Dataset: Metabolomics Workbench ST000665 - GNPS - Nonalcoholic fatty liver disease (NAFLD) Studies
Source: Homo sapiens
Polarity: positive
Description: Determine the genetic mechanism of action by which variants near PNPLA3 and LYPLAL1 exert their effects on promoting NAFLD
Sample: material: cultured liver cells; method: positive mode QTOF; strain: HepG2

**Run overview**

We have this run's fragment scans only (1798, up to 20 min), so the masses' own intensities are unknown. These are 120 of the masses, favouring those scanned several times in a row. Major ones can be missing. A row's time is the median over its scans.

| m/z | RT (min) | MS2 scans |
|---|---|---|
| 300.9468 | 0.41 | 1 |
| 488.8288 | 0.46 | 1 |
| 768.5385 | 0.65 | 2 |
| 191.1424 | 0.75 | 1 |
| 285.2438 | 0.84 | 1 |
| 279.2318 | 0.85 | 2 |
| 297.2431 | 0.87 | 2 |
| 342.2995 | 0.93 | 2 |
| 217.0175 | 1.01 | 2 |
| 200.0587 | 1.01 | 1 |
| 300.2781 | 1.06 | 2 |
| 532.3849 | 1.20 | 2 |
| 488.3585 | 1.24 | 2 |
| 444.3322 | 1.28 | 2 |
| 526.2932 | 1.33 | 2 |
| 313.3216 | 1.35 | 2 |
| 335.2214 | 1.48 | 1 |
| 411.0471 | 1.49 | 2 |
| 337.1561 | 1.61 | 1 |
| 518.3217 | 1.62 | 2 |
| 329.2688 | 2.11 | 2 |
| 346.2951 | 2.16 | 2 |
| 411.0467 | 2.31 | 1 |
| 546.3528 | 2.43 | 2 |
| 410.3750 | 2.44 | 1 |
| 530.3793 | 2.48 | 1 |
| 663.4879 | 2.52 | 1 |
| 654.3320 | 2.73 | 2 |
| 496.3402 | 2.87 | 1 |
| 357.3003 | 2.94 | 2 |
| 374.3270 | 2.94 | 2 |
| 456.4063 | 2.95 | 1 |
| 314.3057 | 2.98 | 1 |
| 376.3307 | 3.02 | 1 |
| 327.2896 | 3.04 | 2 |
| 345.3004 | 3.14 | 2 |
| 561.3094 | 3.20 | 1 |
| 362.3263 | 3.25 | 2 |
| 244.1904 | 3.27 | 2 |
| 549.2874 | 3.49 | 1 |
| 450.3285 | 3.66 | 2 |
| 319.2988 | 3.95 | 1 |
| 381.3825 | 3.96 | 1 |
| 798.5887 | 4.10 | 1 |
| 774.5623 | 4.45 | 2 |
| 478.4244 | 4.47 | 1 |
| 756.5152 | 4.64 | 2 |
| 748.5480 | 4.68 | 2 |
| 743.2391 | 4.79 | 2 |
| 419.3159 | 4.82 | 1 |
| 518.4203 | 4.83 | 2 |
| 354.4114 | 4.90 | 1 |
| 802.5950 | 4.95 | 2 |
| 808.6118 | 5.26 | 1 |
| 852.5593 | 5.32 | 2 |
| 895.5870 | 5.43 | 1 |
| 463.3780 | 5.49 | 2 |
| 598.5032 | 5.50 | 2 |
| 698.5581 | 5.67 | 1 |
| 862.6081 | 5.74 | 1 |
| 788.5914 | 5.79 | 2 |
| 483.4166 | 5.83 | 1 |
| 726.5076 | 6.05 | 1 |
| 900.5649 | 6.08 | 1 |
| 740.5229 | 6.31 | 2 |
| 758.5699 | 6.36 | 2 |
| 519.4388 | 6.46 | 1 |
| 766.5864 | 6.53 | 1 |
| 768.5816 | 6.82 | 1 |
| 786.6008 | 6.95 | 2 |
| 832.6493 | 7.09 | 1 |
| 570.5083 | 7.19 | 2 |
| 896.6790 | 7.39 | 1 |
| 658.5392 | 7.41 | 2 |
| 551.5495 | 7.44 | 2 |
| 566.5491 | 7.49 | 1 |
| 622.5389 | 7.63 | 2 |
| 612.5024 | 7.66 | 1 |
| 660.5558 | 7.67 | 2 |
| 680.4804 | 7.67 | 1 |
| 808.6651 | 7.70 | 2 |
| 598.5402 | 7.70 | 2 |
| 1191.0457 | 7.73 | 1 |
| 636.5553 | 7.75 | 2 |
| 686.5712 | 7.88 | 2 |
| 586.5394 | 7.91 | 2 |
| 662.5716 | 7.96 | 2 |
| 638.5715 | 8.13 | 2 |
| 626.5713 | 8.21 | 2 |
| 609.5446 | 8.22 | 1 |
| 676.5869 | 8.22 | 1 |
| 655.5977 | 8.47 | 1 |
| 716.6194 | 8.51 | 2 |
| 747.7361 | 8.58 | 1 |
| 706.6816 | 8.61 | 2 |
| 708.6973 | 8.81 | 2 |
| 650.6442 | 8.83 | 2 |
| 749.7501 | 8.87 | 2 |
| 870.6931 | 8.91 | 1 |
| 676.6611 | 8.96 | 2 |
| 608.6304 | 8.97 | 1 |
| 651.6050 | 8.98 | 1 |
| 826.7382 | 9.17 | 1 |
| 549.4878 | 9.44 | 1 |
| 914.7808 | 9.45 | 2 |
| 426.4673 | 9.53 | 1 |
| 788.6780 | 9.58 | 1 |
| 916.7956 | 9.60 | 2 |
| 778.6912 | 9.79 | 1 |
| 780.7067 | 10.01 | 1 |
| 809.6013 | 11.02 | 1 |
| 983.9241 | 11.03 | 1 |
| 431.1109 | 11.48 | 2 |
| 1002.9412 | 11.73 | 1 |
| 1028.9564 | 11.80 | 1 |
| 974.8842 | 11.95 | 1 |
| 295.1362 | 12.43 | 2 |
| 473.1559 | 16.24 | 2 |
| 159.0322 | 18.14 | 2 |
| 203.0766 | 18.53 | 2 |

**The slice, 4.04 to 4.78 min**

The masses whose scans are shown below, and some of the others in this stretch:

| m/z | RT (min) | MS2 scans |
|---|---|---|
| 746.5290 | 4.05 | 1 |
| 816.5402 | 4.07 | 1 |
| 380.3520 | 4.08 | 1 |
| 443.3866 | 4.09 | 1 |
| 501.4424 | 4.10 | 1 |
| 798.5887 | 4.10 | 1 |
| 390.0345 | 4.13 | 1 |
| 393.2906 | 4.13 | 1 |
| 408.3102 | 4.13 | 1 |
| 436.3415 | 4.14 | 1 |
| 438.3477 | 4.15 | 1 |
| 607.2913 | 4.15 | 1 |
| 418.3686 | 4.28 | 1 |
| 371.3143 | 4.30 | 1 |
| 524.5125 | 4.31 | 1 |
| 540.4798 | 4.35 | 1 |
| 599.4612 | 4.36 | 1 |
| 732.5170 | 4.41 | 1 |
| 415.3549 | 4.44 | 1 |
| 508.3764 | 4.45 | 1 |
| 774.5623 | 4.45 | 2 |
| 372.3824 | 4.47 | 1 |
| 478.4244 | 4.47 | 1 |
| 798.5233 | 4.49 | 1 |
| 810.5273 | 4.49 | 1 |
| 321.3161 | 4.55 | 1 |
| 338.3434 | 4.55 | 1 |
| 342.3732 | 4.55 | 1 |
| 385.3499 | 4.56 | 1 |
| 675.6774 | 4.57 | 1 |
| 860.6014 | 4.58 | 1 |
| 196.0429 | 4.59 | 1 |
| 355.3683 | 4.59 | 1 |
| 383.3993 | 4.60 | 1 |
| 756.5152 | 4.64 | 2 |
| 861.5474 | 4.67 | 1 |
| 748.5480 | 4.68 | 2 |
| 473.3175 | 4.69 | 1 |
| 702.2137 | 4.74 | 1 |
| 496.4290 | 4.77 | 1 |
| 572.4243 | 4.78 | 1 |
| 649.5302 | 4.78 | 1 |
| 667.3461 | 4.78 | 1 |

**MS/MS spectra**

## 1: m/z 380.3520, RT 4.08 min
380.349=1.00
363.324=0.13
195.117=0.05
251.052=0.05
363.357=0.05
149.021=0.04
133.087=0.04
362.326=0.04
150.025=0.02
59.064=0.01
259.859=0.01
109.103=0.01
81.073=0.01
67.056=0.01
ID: Losses from the precursor: NH3 to 363.324. Small ions: 133.087 C6H13O3+. Often a marker: 133.087 (polyethylene glycol unit); isomers are possible.

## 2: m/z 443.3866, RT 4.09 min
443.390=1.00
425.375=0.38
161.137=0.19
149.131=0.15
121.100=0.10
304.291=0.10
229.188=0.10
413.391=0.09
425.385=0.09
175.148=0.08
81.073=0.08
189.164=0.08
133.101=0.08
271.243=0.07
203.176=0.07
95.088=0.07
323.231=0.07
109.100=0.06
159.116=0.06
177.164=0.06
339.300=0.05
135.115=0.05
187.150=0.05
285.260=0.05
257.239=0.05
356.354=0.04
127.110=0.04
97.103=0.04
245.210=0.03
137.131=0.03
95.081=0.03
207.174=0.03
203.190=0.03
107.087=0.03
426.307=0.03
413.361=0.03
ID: The ion is C30H51O2+.

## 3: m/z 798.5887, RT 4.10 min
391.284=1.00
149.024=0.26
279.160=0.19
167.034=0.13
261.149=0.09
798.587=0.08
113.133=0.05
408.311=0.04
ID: Likely formula C24H38O4 ([2M+NH4]+, ion C48H80NO8+). Another ion of the same compound would help confirm this.
Peaks:
- 113.133 = C8H17+
- 149.024 = C8H5O3+
- 167.034 = C8H7O4+
- 261.149 = C16H21O3+
- 279.160 = C16H23O4+
- 391.284 = C24H39O4+
- 408.311 = C24H42NO4+
- 798.587 = precursor

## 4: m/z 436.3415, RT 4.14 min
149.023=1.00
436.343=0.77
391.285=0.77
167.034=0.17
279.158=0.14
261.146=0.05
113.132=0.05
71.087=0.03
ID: Likely formula C26H42O4 ([M+NH4]+, ion C26H46NO4+). Class: Benzene and substituted derivatives.
Peaks:
- 113.132 = C8H17+
- 149.023 = C8H5O3+
- 167.034 = C8H7O4+
- 279.158 = C16H23O4+
- 391.285 = C24H39O4+ loss of C2H7N
- 436.343 = precursor

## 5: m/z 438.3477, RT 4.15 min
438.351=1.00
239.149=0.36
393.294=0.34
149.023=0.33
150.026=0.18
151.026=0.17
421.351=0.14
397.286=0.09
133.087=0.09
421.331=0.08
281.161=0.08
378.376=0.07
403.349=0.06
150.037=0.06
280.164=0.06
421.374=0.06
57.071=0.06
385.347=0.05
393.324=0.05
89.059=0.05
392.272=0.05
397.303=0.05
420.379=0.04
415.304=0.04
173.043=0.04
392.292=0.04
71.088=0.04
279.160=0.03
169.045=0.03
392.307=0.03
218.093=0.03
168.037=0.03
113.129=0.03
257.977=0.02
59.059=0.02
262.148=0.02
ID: Ion formula probably C26H46NO4+. What was isolated is the M+2 isotope of that ion.

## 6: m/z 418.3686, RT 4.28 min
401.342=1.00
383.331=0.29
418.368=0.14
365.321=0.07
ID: The ion is C27H48NO2+. Class: Steroids and steroid derivatives.
Peaks:
- 365.321 = C27H41+ loss of 2 H2O + NH3
- 383.331 = C27H43O+ loss of H2O + NH3
- 401.342 = C27H45O2+ loss of NH3
- 418.368 = precursor

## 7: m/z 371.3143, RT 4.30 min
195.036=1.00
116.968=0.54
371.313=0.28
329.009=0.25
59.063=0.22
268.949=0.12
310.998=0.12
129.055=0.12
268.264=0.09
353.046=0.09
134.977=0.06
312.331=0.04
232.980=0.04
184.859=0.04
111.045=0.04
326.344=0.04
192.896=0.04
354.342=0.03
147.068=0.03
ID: Ion formula probably C22H43O4+. This spectrum alone may not be enough to confirm it. Some main peaks are unassigned, so the spectrum may be mixed.

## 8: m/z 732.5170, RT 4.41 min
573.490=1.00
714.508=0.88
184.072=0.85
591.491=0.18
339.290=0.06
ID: Ion formula probably C39H75NO9P+.
Peaks:
- 184.072 = C5H15NO4P+
- 339.290 = C21H39O3+
- 573.490 = C37H65O4+
- 591.491 = C37H68O3P+
- 714.508 = C39H73NO8P+ loss of H2O

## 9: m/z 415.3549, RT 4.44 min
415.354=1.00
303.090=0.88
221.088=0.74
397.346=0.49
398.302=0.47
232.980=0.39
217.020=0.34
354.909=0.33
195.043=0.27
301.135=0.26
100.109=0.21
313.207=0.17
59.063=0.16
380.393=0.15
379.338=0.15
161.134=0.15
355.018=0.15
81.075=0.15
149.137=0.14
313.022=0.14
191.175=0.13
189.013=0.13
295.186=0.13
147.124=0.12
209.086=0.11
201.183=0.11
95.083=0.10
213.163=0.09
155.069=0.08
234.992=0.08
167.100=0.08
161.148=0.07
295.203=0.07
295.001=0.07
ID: Losses from the precursor: H2O to 397.346. Small ions: 147.124 C5H15N4O+.

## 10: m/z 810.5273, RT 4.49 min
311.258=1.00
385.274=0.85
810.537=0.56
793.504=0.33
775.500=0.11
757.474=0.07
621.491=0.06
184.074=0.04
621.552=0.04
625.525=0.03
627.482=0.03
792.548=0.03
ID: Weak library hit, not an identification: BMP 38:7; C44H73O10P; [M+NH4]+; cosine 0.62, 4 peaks. Losses from the precursor: NH3 to 793.504.

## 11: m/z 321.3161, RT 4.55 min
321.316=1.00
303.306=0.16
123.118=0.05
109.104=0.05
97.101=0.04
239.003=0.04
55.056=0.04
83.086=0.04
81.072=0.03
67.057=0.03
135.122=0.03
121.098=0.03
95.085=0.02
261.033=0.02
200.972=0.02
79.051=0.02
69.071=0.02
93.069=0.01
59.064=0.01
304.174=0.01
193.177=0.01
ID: Ion formula probably C22H41O+. Another ion of the same compound would help confirm this.

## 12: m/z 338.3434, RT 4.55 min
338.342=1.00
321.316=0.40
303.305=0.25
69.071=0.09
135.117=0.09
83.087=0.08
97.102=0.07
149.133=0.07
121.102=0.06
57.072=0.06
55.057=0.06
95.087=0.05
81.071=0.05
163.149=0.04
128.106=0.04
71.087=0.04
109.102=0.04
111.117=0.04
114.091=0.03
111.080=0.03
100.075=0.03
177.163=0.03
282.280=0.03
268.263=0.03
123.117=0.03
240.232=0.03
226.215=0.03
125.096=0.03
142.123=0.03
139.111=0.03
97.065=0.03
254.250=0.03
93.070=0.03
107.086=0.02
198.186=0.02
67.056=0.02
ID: The ion is C22H44NO+.
Peaks:
- 81.071 = C6H9+
- 93.070 = C7H9+
- 97.065 = C6H9O+
- 97.102 = C7H13+
- 100.075 = C5H10NO+
- 107.086 = C8H11+
- 109.102 = C8H13+
- 111.080 = C7H11O+
- 111.117 = C8H15+
- 114.091 = C6H12NO+
- 121.102 = C9H13+
- 123.117 = C9H15+
- 125.096 = C8H13O+
- 128.106 = C7H14NO+
- 135.117 = C10H15+
- 139.111 = C9H15O+
- 142.123 = C8H16NO+
- 149.133 = C11H17+
- 163.149 = C12H19+
- 177.163 = C13H21+
- 198.186 = C12H24NO+
- 226.215 = C14H28NO+
- 240.232 = C15H30NO+ loss of C7H14
- 268.263 = C17H34NO+ loss of C5H10
- 282.280 = C18H36NO+ loss of C4H8
- 303.305 = C22H39+ loss of H2O + NH3
- 321.316 = C22H41O+ loss of NH3
- 338.342 = precursor

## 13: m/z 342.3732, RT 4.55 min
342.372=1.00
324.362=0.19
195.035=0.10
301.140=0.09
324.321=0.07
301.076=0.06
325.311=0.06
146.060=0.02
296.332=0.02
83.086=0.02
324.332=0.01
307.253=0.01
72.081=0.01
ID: The ion is C22H48NO+.

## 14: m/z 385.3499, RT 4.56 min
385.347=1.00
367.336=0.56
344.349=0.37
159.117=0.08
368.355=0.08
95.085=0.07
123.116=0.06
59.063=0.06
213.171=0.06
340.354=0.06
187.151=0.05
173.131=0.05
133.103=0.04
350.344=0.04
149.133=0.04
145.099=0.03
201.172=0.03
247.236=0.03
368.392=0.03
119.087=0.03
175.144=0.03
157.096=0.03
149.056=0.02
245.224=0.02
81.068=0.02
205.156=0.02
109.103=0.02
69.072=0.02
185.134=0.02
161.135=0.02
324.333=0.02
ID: Small ions: 159.117 C12H15+, 149.133 C11H17+, 123.116 C9H15+, 95.085 C7H11+.

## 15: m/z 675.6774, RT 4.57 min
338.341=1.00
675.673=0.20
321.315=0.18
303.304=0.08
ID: The ion is C44H87N2O2+.
Peaks:
- 303.304 = C22H39+
- 321.315 = C22H41O+
- 338.341 = C22H44NO+
- 675.673 = precursor

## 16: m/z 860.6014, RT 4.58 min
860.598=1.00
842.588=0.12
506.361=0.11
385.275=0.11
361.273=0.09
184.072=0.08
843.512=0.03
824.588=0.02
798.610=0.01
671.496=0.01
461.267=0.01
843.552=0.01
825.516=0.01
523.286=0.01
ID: Ion formula probably C46H87NO11P+.
Peaks:
- 361.273 = C23H37O3+
- 385.275 = C25H37O3+
- 506.361 = C26H53NO6P+
- 842.588 = C46H85NO10P+ loss of H2O
- 860.598 = precursor
Chance of each structure for C46H87NO11P [M+H]+:
- CCCCCCCCCCCCCCCCCC(=O)OCC(COP(=O)(O)OCC[N+](C)(C)C)OC(=O)CCCCCCC1C(O)CC(=O)C1C=CC(O)CCCCC: 0.09
- CCCCCCCCCCCCCCCCCC(=O)OC(COC(=O)CCCCCCC1C(O)CC(=O)C1C=CC(O)CCCCC)COP(=O)(O)OCC[N+](C)(C)C: 0.04
- other: 0.87

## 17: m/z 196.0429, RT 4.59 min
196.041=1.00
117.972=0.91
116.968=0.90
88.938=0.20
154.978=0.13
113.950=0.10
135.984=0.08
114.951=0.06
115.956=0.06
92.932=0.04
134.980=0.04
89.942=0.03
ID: Likely inorganic or metal-containing ion.

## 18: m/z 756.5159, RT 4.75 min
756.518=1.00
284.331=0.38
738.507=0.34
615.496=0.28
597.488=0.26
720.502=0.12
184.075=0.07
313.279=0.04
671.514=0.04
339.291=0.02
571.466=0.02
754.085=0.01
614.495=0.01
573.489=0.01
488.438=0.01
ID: The ion is C41H75NO9P+.
Peaks:
- 184.075 = C5H15NO4P+
- 284.331 = C19H42N+
- 339.291 = C21H39O3+
- 615.496 = C39H67O5+
- 738.507 = C41H73NO8P+ loss of H2O
- 756.518 = precursor

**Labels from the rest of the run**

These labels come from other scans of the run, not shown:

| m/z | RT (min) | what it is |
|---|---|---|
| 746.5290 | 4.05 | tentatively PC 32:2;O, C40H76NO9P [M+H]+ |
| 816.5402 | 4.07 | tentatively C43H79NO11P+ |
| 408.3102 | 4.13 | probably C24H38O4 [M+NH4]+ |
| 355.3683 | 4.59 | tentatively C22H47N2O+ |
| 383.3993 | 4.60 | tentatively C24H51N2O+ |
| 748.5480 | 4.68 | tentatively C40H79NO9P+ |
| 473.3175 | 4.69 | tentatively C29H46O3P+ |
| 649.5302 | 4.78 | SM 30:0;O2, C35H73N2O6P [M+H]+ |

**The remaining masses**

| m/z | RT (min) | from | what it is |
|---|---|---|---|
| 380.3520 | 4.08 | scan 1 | not assigned |
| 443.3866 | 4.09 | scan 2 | probably C30H51O2+ |
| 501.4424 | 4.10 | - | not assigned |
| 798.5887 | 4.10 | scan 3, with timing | probably [2M+NH4]+ of the molecule that gives 408.3102 (C24H38O4) |
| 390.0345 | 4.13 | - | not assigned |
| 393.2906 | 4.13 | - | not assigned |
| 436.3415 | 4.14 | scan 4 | probably C26H42O4 [M+NH4]+ |
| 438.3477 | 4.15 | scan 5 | perhaps an isotope peak of C26H46NO4+ |
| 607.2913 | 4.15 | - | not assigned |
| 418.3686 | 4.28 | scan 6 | C27H48NO2+ |
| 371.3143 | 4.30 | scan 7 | tentatively C22H43O4+ (the spectrum may be mixed) |
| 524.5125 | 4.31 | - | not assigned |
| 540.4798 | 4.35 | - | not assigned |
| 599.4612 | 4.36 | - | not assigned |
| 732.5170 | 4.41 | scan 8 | tentatively C39H75NO9P+ |
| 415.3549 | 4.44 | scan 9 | not assigned |
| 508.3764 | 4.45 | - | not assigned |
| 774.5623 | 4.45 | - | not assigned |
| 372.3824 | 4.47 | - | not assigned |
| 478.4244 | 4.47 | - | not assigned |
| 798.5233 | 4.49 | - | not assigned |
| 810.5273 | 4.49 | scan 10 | not assigned |
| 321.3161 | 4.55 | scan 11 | tentatively C22H41O+ |
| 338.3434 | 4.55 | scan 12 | C22H44NO+ |
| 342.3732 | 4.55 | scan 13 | probably C22H48NO+ |
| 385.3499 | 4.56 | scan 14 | not assigned |
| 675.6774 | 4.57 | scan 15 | C44H87N2O2+ |
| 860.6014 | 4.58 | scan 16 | tentatively C46H87NO11P+ |
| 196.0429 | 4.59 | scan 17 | probably an inorganic or metal-containing ion |
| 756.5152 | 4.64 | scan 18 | C41H75NO9P+ |
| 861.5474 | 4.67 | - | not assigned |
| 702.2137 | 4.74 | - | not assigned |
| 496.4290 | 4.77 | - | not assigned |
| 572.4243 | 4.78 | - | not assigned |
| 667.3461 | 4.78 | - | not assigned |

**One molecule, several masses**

- At 4.13 min, 2 masses probably come from one molecule, C24H38O4: 408.3102 [M+NH4]+ and 798.5887 [2M+NH4]+.